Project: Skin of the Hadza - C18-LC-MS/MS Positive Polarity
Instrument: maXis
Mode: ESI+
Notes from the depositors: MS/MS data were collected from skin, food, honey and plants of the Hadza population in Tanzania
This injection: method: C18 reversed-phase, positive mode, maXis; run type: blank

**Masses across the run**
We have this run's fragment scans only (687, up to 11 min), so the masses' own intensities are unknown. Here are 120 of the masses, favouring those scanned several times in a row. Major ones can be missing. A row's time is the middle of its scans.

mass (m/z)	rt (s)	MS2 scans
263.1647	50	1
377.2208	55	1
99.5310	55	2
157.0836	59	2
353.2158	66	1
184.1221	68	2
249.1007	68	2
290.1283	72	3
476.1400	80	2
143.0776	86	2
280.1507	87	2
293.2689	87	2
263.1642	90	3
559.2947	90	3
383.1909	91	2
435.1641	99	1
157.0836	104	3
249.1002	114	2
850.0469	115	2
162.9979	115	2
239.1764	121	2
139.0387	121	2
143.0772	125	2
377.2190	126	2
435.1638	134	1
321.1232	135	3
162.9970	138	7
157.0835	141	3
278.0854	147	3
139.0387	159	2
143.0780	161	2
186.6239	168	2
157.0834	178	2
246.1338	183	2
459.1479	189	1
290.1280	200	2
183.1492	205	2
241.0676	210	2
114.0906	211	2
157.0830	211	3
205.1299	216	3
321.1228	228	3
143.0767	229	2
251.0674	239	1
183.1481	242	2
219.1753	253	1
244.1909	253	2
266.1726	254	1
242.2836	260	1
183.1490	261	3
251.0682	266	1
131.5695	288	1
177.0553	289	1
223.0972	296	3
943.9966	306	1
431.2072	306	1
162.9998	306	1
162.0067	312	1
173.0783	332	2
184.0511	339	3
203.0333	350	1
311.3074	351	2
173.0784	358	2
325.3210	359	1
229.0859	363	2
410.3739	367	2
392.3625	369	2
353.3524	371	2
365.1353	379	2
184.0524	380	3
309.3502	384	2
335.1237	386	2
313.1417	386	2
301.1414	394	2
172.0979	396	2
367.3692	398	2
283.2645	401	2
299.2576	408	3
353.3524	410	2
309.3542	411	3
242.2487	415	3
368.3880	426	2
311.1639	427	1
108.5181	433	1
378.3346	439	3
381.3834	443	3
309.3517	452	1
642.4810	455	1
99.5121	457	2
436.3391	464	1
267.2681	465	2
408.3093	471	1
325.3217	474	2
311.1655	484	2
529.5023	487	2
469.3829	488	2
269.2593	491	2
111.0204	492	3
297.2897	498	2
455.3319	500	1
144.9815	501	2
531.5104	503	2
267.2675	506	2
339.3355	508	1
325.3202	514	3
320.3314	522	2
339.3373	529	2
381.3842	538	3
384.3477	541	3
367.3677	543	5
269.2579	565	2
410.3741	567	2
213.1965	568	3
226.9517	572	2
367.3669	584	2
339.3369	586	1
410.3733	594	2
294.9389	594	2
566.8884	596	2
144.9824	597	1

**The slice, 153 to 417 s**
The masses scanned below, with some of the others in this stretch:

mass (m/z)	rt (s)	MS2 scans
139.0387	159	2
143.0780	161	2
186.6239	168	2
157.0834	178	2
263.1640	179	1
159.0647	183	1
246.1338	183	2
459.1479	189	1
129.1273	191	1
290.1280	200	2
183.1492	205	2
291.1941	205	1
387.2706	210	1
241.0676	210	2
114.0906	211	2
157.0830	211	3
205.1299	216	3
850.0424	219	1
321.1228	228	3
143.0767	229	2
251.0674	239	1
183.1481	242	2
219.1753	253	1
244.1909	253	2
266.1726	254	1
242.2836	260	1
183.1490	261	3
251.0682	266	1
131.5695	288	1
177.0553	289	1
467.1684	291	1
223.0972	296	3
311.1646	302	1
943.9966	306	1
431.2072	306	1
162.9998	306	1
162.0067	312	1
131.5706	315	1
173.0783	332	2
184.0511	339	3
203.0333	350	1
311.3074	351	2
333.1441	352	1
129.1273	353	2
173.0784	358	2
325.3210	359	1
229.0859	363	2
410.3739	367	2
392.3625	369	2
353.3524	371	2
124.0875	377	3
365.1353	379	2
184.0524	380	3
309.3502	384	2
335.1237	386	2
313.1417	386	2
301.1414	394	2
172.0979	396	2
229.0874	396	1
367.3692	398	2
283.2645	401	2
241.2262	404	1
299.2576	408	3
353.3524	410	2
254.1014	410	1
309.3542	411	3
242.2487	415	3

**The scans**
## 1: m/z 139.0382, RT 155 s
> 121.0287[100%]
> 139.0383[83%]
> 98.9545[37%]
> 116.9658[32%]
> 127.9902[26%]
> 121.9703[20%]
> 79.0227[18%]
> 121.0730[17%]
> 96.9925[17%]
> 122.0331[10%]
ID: Tentative composition C7H7O3+. This scan alone may not settle the call.

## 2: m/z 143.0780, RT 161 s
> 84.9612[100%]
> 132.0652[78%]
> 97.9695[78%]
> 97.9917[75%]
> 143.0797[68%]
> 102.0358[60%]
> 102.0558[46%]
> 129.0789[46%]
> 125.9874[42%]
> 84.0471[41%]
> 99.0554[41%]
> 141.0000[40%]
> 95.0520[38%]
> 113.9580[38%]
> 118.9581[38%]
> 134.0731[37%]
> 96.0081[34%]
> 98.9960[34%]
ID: No confident match or formula.

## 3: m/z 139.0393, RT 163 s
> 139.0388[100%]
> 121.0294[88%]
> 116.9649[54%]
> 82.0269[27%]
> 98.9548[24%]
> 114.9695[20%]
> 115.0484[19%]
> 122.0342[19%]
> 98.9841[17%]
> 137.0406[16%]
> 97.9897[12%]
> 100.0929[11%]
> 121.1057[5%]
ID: C7H7O3+; most likely C7H6O3 as [M+H]+. No structure assigned.

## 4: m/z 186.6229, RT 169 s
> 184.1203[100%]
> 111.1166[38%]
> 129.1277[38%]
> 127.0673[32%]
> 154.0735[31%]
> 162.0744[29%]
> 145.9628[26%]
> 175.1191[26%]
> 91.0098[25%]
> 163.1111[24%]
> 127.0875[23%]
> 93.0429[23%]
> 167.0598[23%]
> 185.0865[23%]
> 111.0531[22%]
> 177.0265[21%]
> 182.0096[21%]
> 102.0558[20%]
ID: No annotation.

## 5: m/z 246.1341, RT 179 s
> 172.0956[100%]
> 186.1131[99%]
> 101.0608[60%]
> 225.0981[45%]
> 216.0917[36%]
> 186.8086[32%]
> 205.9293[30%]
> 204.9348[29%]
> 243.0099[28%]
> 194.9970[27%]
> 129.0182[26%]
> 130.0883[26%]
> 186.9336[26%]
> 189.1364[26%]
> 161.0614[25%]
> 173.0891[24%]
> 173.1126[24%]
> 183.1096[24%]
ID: Tentative composition C11H20NO5+. This scan alone may not settle the call. Much of the strong signal is not assigned to this ion.

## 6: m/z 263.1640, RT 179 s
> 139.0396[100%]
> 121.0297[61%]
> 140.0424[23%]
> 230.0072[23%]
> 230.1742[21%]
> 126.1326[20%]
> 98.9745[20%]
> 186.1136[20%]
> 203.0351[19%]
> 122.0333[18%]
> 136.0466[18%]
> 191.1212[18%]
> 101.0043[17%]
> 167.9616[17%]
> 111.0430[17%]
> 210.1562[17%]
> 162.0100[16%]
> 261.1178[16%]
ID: Tentative composition C16H23O3+. Much of the strong signal is not assigned to this ion.

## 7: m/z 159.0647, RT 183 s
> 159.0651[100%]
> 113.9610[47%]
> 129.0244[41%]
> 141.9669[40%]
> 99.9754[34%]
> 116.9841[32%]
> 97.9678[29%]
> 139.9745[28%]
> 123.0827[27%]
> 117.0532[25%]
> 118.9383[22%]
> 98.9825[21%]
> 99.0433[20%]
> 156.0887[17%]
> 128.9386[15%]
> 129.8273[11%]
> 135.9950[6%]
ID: Tentative composition C7H11O4+. This scan alone may not settle the call. Much of the strong signal is not assigned to this ion.

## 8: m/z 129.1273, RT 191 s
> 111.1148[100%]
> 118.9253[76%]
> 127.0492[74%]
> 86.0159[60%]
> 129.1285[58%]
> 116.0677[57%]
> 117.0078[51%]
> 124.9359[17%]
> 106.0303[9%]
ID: Tentative composition C8H17O+.

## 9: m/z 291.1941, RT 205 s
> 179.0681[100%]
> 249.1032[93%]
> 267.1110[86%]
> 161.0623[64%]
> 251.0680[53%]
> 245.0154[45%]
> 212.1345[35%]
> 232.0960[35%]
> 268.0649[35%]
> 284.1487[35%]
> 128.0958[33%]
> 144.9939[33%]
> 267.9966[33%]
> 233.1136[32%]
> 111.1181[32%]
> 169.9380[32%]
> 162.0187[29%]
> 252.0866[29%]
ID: Tentative composition C18H27O3+. This scan alone may not settle the call. Much of the strong signal is not assigned to this ion.

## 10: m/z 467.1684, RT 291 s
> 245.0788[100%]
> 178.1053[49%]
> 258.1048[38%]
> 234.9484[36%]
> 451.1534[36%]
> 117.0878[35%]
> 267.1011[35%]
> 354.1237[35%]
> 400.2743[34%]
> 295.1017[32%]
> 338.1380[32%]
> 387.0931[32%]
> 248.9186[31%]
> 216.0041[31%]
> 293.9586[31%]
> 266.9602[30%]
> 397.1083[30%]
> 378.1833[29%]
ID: Tentative composition C24H28NaO8+. Much of the strong signal is not assigned to this ion.

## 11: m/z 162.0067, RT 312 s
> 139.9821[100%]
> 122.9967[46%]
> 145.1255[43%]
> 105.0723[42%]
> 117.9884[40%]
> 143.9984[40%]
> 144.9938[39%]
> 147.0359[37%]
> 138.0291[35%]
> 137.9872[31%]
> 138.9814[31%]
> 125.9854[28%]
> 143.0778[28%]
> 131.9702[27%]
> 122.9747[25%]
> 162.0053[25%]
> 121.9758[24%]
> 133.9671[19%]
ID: Mass differences fit 2 H2O to 125.9854.

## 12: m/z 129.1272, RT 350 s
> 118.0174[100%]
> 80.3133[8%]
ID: Tentative composition C8H17O+. This scan alone may not settle the call.

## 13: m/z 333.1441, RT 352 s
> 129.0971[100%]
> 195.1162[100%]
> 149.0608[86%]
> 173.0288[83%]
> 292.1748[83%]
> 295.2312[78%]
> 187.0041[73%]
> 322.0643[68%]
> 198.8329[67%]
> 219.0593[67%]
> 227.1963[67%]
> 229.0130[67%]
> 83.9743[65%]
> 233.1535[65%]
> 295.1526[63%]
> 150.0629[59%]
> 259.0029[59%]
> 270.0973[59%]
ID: Not annotated.

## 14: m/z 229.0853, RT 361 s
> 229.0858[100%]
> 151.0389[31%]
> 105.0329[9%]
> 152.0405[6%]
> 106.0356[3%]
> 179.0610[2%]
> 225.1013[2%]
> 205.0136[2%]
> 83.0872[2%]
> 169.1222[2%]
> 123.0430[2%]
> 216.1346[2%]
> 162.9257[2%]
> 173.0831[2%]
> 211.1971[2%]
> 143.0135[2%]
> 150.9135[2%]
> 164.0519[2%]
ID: C14H13O3+; most likely C14H12O3 as [M+H]+. No structure assigned. Confidence 0.74.
Annotated peaks:
- m/z 229.0858 C14H13O3+ precursor
- m/z 151.0389 C8H7O3+
- m/z 105.0329 C7H5O+
Candidates for C14H12O3 [M+H]+, with the chance of each:
- Salicylic acid p-tolyl ester, Cc1ccc(OC(=O)c2ccccc2O)cc1 15%
- oxybenzone, COc1ccc(C(=O)c2ccccc2)c(O)c1 11%
- something else 74%

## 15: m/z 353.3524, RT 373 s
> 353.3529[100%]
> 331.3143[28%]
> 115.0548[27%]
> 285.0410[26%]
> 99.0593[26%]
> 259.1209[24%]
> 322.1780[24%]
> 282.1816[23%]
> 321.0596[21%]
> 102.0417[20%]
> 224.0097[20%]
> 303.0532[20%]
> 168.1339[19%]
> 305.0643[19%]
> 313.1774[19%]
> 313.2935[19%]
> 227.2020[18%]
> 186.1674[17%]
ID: By mass alone: 115.0548 C9H7+.

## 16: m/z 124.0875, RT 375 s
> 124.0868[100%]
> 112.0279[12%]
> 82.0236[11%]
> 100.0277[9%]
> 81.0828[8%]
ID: Tentative composition C6H10N3+. May be an in-source fragment.

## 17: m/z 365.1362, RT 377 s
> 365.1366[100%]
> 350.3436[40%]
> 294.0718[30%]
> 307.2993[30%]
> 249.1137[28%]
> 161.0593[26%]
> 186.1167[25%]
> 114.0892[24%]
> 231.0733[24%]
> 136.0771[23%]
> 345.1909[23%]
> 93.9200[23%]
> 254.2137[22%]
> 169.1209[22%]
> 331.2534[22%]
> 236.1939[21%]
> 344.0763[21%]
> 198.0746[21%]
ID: By mass alone: 136.0771 C8H10NO+. Often a marker: 136.0771 (tyrosine immonium); isomers are possible.

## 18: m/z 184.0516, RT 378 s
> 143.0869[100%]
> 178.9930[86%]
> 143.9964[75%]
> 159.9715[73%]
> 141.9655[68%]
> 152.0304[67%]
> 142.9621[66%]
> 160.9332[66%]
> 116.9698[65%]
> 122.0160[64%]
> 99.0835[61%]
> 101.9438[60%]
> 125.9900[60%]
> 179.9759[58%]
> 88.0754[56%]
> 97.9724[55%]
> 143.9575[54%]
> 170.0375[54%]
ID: No annotation.

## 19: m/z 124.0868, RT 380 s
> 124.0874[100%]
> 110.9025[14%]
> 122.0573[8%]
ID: Ion formula C6H10N3+; adduct and structure open. This scan alone may not settle the call.

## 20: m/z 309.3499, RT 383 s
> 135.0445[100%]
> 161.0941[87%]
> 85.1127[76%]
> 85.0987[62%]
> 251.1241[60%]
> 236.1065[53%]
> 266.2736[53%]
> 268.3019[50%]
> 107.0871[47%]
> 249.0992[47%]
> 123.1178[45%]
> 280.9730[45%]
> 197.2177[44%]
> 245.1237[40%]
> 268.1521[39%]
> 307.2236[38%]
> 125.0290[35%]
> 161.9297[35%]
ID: By mass alone: 107.0871 C8H11+.

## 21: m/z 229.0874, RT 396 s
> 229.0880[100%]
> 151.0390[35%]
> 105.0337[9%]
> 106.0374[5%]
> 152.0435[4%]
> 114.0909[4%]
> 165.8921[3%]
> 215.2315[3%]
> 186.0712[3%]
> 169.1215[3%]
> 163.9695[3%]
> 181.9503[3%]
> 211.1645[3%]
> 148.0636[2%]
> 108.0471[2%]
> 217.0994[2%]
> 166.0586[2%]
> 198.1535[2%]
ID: C14H13O3+; most likely C14H12O3 as [M+H]+. No structure assigned. Confidence 0.90. Class: Benzene and substituted derivatives.
Annotated peaks:
- m/z 229.0880 C14H13O3+ precursor
- m/z 151.0390 C8H7O3+
- m/z 105.0337 C7H5O+
Candidates for C14H12O3 [M+H]+, with the chance of each:
- oxybenzone, COc1ccc(C(=O)c2ccccc2)c(O)c1 32%
- (2-hydroxy-5-methoxyphenyl)-phenylmethanone, COc1ccc(O)c(C(=O)c2ccccc2)c1 6%
- something else 62%

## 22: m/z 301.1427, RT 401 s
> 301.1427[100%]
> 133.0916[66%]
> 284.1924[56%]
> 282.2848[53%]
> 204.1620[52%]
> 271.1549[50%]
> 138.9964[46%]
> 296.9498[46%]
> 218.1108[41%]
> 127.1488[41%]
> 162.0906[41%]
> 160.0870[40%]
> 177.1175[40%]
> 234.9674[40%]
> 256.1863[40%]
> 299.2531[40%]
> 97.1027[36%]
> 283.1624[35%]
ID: By mass alone: 127.1488 C9H19+, 97.1027 C7H13+.

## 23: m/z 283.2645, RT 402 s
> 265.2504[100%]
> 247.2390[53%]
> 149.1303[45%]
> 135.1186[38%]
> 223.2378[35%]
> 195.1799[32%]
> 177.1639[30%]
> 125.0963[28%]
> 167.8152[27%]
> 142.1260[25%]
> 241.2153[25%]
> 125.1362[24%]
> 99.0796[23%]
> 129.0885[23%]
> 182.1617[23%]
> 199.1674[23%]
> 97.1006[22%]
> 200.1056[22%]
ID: By mass alone: 97.1006 C7H13+.

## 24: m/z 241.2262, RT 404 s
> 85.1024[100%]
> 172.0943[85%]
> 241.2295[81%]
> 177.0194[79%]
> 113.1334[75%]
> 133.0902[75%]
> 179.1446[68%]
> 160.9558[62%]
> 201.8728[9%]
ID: By mass alone: 113.1334 C8H17+.

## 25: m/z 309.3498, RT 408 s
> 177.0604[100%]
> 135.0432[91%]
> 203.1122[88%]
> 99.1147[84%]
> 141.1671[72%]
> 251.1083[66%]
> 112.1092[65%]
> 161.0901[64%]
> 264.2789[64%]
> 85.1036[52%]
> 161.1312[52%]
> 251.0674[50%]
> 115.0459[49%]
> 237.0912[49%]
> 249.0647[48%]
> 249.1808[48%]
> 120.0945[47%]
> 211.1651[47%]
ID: Unknown.

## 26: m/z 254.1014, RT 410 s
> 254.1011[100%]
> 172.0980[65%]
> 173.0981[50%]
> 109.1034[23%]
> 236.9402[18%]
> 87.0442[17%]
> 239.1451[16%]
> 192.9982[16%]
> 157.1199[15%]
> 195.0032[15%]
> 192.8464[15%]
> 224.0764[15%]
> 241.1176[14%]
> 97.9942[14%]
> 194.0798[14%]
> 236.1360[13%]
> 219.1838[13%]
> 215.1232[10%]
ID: Mass differences fit C2H4O2 to 194.0798. By mass alone: 87.0442 C4H7O2+.

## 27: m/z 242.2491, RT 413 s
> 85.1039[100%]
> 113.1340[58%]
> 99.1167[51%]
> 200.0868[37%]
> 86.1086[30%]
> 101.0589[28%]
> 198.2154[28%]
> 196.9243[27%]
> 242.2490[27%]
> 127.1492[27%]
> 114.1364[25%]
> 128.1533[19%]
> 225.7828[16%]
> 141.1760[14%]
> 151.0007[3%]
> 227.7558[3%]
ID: Ion formula C15H32NO+; adduct and structure open. This scan alone may not settle the call.

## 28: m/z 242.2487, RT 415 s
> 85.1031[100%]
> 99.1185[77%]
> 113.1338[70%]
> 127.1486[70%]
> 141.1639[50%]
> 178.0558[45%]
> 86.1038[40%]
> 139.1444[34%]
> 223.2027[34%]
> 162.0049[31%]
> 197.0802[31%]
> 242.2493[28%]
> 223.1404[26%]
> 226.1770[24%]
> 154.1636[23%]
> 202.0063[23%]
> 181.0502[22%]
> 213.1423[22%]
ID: Tentative composition C15H32NO+. Much of the strong signal is not assigned to this ion.

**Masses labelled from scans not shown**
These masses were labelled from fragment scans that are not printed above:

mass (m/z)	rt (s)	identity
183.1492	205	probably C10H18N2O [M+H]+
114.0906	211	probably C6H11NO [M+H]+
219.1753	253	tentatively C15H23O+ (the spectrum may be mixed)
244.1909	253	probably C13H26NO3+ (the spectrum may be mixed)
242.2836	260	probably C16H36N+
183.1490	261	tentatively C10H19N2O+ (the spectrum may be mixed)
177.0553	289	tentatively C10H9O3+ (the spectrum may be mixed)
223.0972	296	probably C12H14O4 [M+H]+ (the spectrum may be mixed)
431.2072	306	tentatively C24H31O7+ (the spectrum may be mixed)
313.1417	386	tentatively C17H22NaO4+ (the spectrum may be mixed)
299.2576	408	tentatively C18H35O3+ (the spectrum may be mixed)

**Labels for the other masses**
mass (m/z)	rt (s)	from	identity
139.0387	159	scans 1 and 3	probably C7H6O3 [M+H]+
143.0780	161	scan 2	unassigned
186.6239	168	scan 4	unassigned
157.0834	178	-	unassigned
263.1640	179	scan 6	tentatively C16H23O3+ (the spectrum may be mixed)
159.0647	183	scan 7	tentatively C7H11O4+ (the spectrum may be mixed)
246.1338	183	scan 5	tentatively C11H20NO5+ (the spectrum may be mixed)
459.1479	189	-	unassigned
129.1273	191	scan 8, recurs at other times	tentatively C8H17O+ (perhaps background, or a peak's tail)
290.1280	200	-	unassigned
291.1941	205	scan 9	tentatively C18H27O3+ (the spectrum may be mixed)
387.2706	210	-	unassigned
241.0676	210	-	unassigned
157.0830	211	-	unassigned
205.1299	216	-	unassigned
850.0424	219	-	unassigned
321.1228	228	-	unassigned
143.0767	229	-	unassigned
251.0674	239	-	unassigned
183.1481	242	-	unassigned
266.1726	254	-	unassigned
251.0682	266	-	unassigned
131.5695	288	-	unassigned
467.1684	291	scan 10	tentatively C24H28NaO8+ (the spectrum may be mixed)
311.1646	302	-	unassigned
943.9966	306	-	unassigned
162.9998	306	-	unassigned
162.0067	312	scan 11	unassigned
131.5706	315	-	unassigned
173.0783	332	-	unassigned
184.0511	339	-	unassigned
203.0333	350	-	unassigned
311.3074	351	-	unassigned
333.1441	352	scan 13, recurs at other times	unassigned (perhaps background, or a peak's tail)
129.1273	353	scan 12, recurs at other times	tentatively C8H17O+ (perhaps background, or a peak's tail)
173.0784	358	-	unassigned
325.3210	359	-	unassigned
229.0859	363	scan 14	probably C14H12O3 [M+H]+
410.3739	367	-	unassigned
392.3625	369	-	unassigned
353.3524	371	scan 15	unassigned
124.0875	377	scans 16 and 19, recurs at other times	tentatively C6H10N3+ (perhaps background, or a peak's tail)
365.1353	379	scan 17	unassigned
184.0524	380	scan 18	unassigned
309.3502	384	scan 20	unassigned
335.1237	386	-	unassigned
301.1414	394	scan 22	unassigned
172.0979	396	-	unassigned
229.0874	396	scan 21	probably C14H12O3 [M+H]+
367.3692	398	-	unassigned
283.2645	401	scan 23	unassigned
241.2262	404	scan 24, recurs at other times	unassigned (perhaps background, or a peak's tail)
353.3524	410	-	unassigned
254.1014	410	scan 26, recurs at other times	unassigned (perhaps background, or a peak's tail)
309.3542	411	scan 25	unassigned
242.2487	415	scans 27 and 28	probably C15H32NO+